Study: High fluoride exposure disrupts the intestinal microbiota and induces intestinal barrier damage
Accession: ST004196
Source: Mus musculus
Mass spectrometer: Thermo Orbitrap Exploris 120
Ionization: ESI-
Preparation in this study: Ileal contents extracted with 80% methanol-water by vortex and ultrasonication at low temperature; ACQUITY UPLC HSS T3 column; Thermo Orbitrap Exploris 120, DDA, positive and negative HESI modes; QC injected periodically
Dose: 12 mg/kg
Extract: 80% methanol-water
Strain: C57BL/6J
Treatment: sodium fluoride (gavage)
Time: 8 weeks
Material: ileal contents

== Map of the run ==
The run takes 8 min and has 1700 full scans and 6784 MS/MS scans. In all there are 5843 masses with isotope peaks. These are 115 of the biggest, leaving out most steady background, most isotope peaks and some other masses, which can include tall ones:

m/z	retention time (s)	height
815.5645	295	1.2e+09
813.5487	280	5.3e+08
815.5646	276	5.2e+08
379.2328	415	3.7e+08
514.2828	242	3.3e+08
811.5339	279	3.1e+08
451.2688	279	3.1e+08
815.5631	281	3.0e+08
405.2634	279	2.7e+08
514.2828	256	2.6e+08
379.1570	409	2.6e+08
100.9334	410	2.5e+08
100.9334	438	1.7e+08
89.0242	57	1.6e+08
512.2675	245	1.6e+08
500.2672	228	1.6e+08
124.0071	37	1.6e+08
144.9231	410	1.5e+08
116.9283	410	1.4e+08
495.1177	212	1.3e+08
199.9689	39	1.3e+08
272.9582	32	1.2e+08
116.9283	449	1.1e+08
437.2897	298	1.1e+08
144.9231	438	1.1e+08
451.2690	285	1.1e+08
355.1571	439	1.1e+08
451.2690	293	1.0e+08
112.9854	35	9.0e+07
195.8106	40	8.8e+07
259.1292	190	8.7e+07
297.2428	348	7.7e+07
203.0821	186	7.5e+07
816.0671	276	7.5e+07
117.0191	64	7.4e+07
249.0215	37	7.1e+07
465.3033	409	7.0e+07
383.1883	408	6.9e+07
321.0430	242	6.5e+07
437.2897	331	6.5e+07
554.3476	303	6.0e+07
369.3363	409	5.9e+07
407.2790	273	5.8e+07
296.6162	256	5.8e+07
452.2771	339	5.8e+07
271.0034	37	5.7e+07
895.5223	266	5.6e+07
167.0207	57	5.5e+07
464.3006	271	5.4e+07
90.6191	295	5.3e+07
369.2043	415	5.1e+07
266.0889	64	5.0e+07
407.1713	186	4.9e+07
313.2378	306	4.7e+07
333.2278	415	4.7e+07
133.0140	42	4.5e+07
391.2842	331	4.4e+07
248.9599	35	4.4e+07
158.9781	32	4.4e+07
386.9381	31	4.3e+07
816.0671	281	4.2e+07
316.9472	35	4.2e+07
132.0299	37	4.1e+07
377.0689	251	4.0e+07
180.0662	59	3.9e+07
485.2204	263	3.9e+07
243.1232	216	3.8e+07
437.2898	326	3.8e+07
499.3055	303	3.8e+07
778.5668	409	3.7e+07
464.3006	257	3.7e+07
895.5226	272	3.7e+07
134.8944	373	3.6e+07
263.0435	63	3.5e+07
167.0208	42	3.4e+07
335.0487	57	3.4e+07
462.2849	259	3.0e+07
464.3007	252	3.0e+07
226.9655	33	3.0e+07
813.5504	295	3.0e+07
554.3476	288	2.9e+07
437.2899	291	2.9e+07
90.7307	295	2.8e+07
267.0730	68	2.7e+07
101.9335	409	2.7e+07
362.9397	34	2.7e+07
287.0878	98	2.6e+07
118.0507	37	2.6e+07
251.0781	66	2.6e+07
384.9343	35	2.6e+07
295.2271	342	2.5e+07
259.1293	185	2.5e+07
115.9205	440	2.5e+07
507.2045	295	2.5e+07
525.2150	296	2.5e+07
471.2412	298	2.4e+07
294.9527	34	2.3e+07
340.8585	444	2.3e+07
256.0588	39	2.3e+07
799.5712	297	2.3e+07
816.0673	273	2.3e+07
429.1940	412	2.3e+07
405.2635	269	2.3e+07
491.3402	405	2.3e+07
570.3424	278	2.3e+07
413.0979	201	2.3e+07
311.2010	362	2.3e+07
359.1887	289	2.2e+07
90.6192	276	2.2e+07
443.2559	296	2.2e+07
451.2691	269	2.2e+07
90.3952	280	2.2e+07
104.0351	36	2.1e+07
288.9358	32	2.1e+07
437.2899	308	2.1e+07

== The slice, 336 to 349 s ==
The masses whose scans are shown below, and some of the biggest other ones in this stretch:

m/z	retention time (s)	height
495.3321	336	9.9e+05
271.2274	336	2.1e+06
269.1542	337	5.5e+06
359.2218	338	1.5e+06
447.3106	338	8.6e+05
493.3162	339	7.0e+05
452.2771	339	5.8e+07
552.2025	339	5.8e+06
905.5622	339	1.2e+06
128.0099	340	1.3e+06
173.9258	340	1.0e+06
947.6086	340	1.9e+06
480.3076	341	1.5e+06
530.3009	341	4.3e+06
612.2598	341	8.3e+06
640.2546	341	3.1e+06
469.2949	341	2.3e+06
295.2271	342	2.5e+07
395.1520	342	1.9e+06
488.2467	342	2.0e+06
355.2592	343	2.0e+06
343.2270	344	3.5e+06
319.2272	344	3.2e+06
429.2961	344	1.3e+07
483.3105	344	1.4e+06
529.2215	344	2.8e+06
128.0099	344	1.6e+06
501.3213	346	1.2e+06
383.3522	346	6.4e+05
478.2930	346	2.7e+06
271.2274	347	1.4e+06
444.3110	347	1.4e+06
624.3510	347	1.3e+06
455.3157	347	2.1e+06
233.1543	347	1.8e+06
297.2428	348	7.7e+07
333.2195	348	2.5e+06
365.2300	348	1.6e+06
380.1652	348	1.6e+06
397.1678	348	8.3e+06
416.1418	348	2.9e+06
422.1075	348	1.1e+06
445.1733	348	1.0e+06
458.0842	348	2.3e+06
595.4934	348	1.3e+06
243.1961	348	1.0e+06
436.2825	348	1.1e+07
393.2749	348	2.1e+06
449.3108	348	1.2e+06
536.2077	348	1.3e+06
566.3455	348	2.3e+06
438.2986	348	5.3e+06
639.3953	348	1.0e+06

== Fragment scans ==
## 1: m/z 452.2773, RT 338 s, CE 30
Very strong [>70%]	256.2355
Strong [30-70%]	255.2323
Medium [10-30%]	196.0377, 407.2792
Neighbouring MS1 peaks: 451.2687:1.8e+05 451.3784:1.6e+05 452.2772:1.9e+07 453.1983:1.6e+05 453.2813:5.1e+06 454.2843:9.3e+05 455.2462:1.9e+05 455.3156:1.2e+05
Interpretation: LPE 16:0, C21H44NO7P, [M-H]-; lysophosphatidylethanolamine by its class-specific fragments.
Peak assignments: 196.0377 C5H11NO5P- | 255.2323 C16H31O2-

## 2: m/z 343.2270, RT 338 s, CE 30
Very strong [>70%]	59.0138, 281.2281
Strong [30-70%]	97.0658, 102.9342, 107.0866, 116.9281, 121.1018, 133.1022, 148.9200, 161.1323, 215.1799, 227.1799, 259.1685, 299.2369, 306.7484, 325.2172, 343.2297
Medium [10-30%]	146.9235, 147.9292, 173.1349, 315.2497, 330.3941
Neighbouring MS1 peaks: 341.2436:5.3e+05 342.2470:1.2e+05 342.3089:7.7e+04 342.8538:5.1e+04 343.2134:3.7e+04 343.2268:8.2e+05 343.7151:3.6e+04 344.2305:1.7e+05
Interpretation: The ion is C22H31O3-.
Peak assignments: 59.0138 C2H3O2- | 97.0658 C6H9O- | 107.0866 C8H11- | 121.1018 C9H13- | 133.1022 C10H13- | 161.1323 C12H17- | 215.1799 C16H23- | 227.1799 C17H23- | 299.2369 C21H31O- loss of CO2 | 325.2172 C22H29O2- loss of H2O | 343.2297 C22H31O3- precursor

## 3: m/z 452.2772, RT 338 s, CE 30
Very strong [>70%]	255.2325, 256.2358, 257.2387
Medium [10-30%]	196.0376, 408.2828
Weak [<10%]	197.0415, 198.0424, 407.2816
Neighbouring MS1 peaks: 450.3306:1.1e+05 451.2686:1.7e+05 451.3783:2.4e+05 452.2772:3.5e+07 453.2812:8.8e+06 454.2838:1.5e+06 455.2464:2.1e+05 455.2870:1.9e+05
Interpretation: Fragments are those of a lysophosphatidylethanolamine. Mass fits LPE 16:0, C21H44NO7P, as [M-H]-.
Peak assignments: 196.0376 C5H11NO5P- | 255.2325 C16H31O2-

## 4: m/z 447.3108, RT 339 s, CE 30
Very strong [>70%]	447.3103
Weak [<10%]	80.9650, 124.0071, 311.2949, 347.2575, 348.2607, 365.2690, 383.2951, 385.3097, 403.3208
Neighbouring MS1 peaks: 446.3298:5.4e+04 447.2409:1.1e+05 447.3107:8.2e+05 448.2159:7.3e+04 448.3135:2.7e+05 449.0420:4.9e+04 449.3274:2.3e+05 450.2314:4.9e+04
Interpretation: The ion is C27H43O5-.
Peak assignments: 311.2949 C20H39O2- | 347.2575 C22H35O3- | 365.2690 C22H37O4- loss of C5H6O | 383.2951 C26H39O2- loss of CH2O2 + H2O | 385.3097 C26H41O2- loss of CH2O3 | 403.3208 C26H43O3- loss of CO2 | 447.3103 C27H43O5- precursor

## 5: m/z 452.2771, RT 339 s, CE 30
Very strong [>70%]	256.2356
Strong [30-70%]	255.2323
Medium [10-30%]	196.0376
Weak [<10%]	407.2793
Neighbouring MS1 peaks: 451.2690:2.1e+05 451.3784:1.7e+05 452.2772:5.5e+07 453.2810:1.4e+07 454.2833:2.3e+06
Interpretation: [M-H]- of LPE 16:0, C21H44NO7P (rule-based lipid annotation).
Peak assignments: 196.0376 C5H11NO5P- | 255.2323 C16H31O2-

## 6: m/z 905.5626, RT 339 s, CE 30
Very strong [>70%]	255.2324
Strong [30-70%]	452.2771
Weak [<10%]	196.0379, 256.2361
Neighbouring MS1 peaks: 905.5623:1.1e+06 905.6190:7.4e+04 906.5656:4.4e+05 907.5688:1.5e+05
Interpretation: Comes out with scan 1, and together they fit one molecule, C21H44NO7P, as [M-H]- there and [2M-H]- here. That would make the ion C42H87N2O14P2-.
Peak assignments: 196.0379 C5H11NO5P- | 255.2324 C16H31O2- | 452.2771 C21H43NO7P-

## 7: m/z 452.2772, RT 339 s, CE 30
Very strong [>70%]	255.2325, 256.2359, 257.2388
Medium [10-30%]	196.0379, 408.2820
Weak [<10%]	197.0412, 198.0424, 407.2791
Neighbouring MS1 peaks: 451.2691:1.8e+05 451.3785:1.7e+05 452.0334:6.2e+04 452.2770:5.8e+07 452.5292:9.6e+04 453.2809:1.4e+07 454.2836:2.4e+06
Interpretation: Fragments are those of a lysophosphatidylethanolamine. Mass fits LPE 16:0, C21H44NO7P, as [M-H]-.
Peak assignments: 196.0379 C5H11NO5P- | 255.2325 C16H31O2-

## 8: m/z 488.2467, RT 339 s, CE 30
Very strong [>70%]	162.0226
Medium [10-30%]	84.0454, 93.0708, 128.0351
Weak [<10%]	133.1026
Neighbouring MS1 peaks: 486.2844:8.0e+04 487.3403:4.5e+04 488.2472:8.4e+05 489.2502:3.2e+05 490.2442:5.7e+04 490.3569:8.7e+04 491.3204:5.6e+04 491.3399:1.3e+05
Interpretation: Likely formula C27H39NO5S ([M-H]-, ion C27H38NO5S-).
Ranked candidates for C27H39NO5S [M-H]-: CCC=CCC=CCC=CCC=CCC=CCC=CC(CC(=O)O)SCC(NC(C)=O)C(=O)O (in silico), p=15% | CCC=CCC=CCC=CCC=CCC=CC=CC(CCC(=O)O)SCC(NC(C)=O)C(=O)O (in silico), p=3% | something else, p=82%
Peak assignments: 84.0454 C4H6NO- | 93.0708 C7H9- | 128.0351 C5H6NO3- | 133.1026 C10H13- | 162.0226 C5H8NO3S-

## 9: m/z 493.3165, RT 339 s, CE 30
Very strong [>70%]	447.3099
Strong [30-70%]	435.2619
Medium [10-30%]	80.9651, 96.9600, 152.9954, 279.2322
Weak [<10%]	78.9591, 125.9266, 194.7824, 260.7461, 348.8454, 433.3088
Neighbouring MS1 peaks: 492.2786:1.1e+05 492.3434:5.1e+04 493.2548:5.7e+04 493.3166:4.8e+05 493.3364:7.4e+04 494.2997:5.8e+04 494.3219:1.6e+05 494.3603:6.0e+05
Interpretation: The ion is C28H45O7-.
Peak assignments: 279.2322 C18H31O2- | 447.3099 C27H43O5- loss of CH2O2

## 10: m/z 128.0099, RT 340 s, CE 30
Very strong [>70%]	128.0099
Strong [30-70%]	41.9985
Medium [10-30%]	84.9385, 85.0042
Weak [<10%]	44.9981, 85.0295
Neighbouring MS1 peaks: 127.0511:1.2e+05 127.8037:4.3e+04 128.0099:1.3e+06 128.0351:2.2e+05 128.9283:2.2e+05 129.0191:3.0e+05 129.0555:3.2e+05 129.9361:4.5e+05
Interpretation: The ion is C3H2N3O3-.
Peak assignments: 41.9985 CNO- loss of C2H2N2O2 | 44.9981 CHO2- loss of C2HN3O | 85.0042 C2HN2O2- loss of HNCO | 128.0099 C3H2N3O3- precursor

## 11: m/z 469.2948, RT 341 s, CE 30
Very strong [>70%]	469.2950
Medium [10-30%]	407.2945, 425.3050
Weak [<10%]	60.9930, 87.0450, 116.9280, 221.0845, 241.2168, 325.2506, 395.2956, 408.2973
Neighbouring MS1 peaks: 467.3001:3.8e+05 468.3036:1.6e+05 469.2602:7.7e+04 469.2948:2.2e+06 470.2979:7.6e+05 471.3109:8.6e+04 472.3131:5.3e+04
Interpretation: The ion is C29H41O5-.
Peak assignments: 60.9930 CHO3- | 87.0450 C4H7O2- | 241.2168 C15H29O2- | 395.2956 C27H39O2- loss of C2H2O3 | 407.2945 C28H39O2- loss of CH2O3 | 425.3050 C28H41O3- loss of CO2 | 469.2950 C29H41O5- precursor

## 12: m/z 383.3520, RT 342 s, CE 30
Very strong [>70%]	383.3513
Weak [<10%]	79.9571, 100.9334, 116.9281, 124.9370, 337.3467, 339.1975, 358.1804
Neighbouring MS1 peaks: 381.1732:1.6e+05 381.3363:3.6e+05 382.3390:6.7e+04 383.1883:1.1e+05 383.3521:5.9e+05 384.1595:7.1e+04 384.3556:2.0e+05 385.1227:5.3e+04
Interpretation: The ion is C24H47O3-.
Peak assignments: 337.3467 C23H45O- loss of CH2O2 | 383.3513 C24H47O3- precursor

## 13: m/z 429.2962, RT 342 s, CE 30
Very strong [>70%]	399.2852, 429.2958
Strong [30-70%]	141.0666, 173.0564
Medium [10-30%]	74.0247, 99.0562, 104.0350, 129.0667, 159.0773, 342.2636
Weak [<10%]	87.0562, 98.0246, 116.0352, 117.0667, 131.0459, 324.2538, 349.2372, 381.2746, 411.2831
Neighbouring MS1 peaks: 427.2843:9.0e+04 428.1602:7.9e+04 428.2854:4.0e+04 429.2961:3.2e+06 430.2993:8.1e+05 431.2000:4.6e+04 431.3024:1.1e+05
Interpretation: Likely formula C22H42N2O6 ([M-H]-, ion C22H41N2O6-).
Ranked candidates for C22H42N2O6 [M-H]-: N-3-hydroxy-13-methyl-hexadecanoyl glycyl-serine, CC(C)CCCCCCCCCCCC(O)CC(=O)NCC(=O)NC(CO)C(=O)O, p=24% | CCCCCCCCCCCCCCC(O)CC(=O)NCC(=O)NC(CO)C(=O)O (in silico), p=8% | something else, p=68%
Peak assignments: 74.0247 C2H4NO2- | 87.0562 C3H7N2O- | 98.0246 C4H4NO2- | 99.0562 C4H7N2O- | 104.0350 C3H6NO3- | 116.0352 C4H6NO3- | 117.0667 C4H9N2O2- | 129.0667 C5H9N2O2- | 131.0459 C4H7N2O3- | 141.0666 C6H9N2O2- | 159.0773 C6H11N2O3- | 173.0564 C6H9N2O4- | 324.2538 C19H34NO3- | 342.2636 C19H36NO4- loss of C3H5NO2 | 349.2372 C21H33O4- | 381.2746 C21H37N2O4- loss of CH4O2 | 399.2852 C21H39N2O5- loss of CH2O | 429.2958 C22H41N2O6- precursor

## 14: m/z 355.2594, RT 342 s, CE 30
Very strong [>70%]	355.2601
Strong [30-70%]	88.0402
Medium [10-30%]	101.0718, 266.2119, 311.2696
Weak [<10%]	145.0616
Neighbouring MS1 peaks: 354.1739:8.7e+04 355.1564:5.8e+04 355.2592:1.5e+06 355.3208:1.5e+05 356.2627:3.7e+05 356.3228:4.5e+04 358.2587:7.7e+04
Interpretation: The ion is C19H35N2O4-.
Peak assignments: 88.0402 C3H6NO2- | 101.0718 C4H9N2O- | 145.0616 C5H9N2O3- | 266.2119 C16H28NO2- loss of C3H7NO2 | 311.2696 C18H35N2O2- loss of CO2 | 355.2601 C19H35N2O4- precursor

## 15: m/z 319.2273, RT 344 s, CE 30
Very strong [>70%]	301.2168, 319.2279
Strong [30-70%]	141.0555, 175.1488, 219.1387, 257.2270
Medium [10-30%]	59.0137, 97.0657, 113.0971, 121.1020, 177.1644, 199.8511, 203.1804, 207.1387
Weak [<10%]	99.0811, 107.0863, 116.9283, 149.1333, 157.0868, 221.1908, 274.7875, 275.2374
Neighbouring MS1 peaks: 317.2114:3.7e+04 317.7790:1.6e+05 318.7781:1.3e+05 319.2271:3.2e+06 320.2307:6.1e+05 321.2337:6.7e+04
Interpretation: [M-H]- of C20H32O3. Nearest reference: FA 20:4;O; the fit is partial.
Peak assignments: 59.0137 C2H3O2- | 97.0657 C6H9O- | 99.0811 C6H11O- | 107.0863 C8H11- | 113.0971 C7H13O- | 121.1020 C9H13- | 149.1333 C11H17- | 175.1488 C13H19- | 177.1644 C13H21- | 203.1804 C15H23- | 219.1387 C14H19O2- | 257.2270 C19H29- loss of CH2O3 | 275.2374 C19H31O- loss of CO2 | 301.2168 C20H29O2- loss of H2O | 319.2279 C20H31O3- precursor

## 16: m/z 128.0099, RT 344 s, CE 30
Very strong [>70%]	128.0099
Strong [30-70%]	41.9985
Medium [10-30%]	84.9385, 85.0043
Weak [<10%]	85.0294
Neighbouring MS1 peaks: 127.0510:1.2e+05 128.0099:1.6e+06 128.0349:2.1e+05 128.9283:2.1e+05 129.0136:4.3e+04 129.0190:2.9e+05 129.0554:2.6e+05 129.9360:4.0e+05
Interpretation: The ion is C3H2N3O3-.
Peak assignments: 41.9985 CNO- loss of C2H2N2O2 | 85.0043 C2HN2O2- loss of HNCO | 128.0099 C3H2N3O3- precursor

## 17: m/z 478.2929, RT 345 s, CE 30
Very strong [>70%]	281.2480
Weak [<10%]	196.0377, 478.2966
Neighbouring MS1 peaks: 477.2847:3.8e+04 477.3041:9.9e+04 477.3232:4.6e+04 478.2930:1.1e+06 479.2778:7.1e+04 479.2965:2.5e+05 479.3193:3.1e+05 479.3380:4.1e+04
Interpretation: [M-H]- of LPE 18:1, C23H46NO7P (rule-based lipid annotation).
Peak assignments: 196.0377 C5H11NO5P- | 281.2480 C18H33O2- | 478.2966 C23H45NO7P- precursor

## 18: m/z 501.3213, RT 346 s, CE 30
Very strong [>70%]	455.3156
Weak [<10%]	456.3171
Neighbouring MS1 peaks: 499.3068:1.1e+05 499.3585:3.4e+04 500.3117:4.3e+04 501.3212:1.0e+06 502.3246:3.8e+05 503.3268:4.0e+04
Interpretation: The ion is C30H45O6-.
Peak assignments: 455.3156 C29H43O4- loss of CH2O2

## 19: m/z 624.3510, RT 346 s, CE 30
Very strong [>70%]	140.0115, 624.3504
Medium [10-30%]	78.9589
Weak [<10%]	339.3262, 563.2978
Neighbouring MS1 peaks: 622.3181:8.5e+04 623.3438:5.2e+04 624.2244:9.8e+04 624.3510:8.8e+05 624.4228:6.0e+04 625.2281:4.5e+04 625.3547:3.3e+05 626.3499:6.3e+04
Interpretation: Best ion formula, uncertain: C29H55NO11P-.
Peak assignments: 78.9589 O3P- | 140.0115 C2H7NO4P- | 339.3262 C22H43O2- | 563.2978 C27H48O10P- loss of C2H7NO | 624.3504 C29H55NO11P- precursor

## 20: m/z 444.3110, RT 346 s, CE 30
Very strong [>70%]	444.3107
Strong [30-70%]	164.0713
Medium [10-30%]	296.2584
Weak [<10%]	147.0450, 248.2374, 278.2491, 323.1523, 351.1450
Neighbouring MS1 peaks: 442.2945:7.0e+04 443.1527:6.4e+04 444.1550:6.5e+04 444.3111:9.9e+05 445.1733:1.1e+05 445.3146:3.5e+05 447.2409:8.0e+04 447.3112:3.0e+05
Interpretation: Likely formula C27H43NO4 ([M-H]-, ion C27H42NO4-).
Peak assignments: 147.0450 C9H7O2- | 164.0713 C9H10NO2- | 248.2374 C17H30N- | 278.2491 C18H32NO- | 296.2584 C18H34NO2- | 444.3107 C27H42NO4- precursor

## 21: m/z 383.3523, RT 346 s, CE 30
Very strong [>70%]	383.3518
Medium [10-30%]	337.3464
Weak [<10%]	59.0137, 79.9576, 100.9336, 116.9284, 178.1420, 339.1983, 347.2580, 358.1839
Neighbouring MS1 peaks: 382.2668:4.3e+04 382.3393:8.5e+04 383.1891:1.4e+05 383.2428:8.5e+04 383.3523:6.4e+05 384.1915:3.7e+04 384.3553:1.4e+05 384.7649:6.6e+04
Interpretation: The ion is C24H47O3-.
Peak assignments: 59.0137 C2H3O2- | 337.3464 C23H45O- loss of CH2O2 | 383.3518 C24H47O3- precursor

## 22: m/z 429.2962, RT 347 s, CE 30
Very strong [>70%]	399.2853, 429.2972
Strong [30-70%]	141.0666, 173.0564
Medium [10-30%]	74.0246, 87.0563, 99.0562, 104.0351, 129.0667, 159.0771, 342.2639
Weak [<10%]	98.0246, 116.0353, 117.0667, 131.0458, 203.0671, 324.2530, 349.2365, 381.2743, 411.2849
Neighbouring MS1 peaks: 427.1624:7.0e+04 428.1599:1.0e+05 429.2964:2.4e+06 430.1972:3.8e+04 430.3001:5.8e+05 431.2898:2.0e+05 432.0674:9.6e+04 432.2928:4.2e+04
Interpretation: Likely formula C22H42N2O6 ([M-H]-, ion C22H41N2O6-).
Ranked candidates for C22H42N2O6 [M-H]-: N-3-hydroxy-13-methyl-hexadecanoyl glycyl-serine, CC(C)CCCCCCCCCCCC(O)CC(=O)NCC(=O)NC(CO)C(=O)O, p=24% | CCCCCCCCCCCCCCC(O)CC(=O)NCC(=O)NC(CO)C(=O)O (in silico), p=8% | something else, p=68%
Peak assignments: 74.0246 C2H4NO2- | 87.0563 C3H7N2O- | 98.0246 C4H4NO2- | 99.0562 C4H7N2O- | 104.0351 C3H6NO3- | 116.0353 C4H6NO3- | 117.0667 C4H9N2O2- | 129.0667 C5H9N2O2- | 131.0458 C4H7N2O3- | 141.0666 C6H9N2O2- | 159.0771 C6H11N2O3- | 173.0564 C6H9N2O4- | 203.0671 C7H11N2O5- | 324.2530 C19H34NO3- | 342.2639 C19H36NO4- loss of C3H5NO2 | 381.2743 C21H37N2O4- loss of CH4O2 | 399.2853 C21H39N2O5- loss of CH2O | 411.2849 C22H39N2O5- loss of H2O | 429.2972 C22H41N2O6- precursor

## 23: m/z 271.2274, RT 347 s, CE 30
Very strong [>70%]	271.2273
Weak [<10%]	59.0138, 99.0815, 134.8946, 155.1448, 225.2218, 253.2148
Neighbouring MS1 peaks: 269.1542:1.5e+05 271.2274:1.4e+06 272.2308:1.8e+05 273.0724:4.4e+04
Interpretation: The ion is C16H31O3-. Class: Fatty Acyls.
Peak assignments: 59.0138 C2H3O2- | 99.0815 C6H11O- | 155.1448 C10H19O- | 225.2218 C15H29O- loss of CH2O2 | 271.2273 C16H31O3- precursor

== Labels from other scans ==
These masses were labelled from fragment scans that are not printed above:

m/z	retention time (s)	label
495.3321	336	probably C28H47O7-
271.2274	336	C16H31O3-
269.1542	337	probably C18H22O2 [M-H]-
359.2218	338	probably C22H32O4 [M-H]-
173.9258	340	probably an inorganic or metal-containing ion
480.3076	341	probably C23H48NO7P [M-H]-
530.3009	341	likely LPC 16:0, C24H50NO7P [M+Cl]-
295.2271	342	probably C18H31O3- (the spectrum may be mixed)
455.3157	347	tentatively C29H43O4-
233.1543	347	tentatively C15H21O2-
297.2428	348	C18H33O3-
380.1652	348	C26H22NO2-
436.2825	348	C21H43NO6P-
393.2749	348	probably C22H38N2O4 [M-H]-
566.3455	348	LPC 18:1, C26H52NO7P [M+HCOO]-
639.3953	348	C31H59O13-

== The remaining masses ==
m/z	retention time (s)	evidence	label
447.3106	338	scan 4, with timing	C27H43O5-, probably an in-source fragment of the molecule that gives 493.3162 (C28H45O7-)
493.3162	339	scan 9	C28H45O7-
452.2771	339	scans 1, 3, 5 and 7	LPE 16:0, C21H44NO7P [M-H]-
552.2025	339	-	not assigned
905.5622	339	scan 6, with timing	probably [2M-H]- of the molecule that gives 452.2771 (LPE 16:0)
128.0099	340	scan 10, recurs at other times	C3H2N3O3- (perhaps background, or a peak's tail)
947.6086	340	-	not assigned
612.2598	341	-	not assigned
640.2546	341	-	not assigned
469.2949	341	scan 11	C29H41O5-
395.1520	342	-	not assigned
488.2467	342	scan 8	probably C27H39NO5S [M-H]-
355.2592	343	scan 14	C19H35N2O4-
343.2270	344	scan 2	C22H31O3-
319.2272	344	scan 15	tentatively FA 20:4;O or an isomer, C20H32O3 [M-H]-
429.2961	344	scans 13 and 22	probably C22H42N2O6 [M-H]-
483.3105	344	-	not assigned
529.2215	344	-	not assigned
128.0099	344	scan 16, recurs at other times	C3H2N3O3- (perhaps background, or a peak's tail)
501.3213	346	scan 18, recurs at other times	C30H45O6- (perhaps background, or a peak's tail)
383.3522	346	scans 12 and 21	C24H47O3-
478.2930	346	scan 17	LPE 18:1, C23H46NO7P [M-H]-
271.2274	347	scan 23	C16H31O3-
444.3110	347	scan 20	probably C27H43NO4 [M-H]-
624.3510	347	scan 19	tentatively C29H55NO11P-
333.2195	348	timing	probably [M+Cl]- of the molecule that gives 297.2428 (C18H34O3)
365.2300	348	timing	probably [M-H+HCOONa]- of the molecule that gives 297.2428 (C18H34O3)
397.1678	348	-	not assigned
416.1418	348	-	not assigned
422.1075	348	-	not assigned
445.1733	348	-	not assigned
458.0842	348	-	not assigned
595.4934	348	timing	probably [2M-H]- of the molecule that gives 297.2428 (C18H34O3)
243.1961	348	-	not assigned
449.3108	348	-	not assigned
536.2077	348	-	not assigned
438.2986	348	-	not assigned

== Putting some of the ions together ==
- At 339 s, 2 masses probably come from one molecule, LPE 16:0 (C21H44NO7P): 452.2771 [M-H]- and 905.5622 [2M-H]-.
- At 348 s, 4 masses probably come from one molecule, C18H34O3: 297.2428 [M-H]-, 333.2195 [M+Cl]-, 365.2300 [M-H+HCOONa]- and 595.4934 [2M-H]-.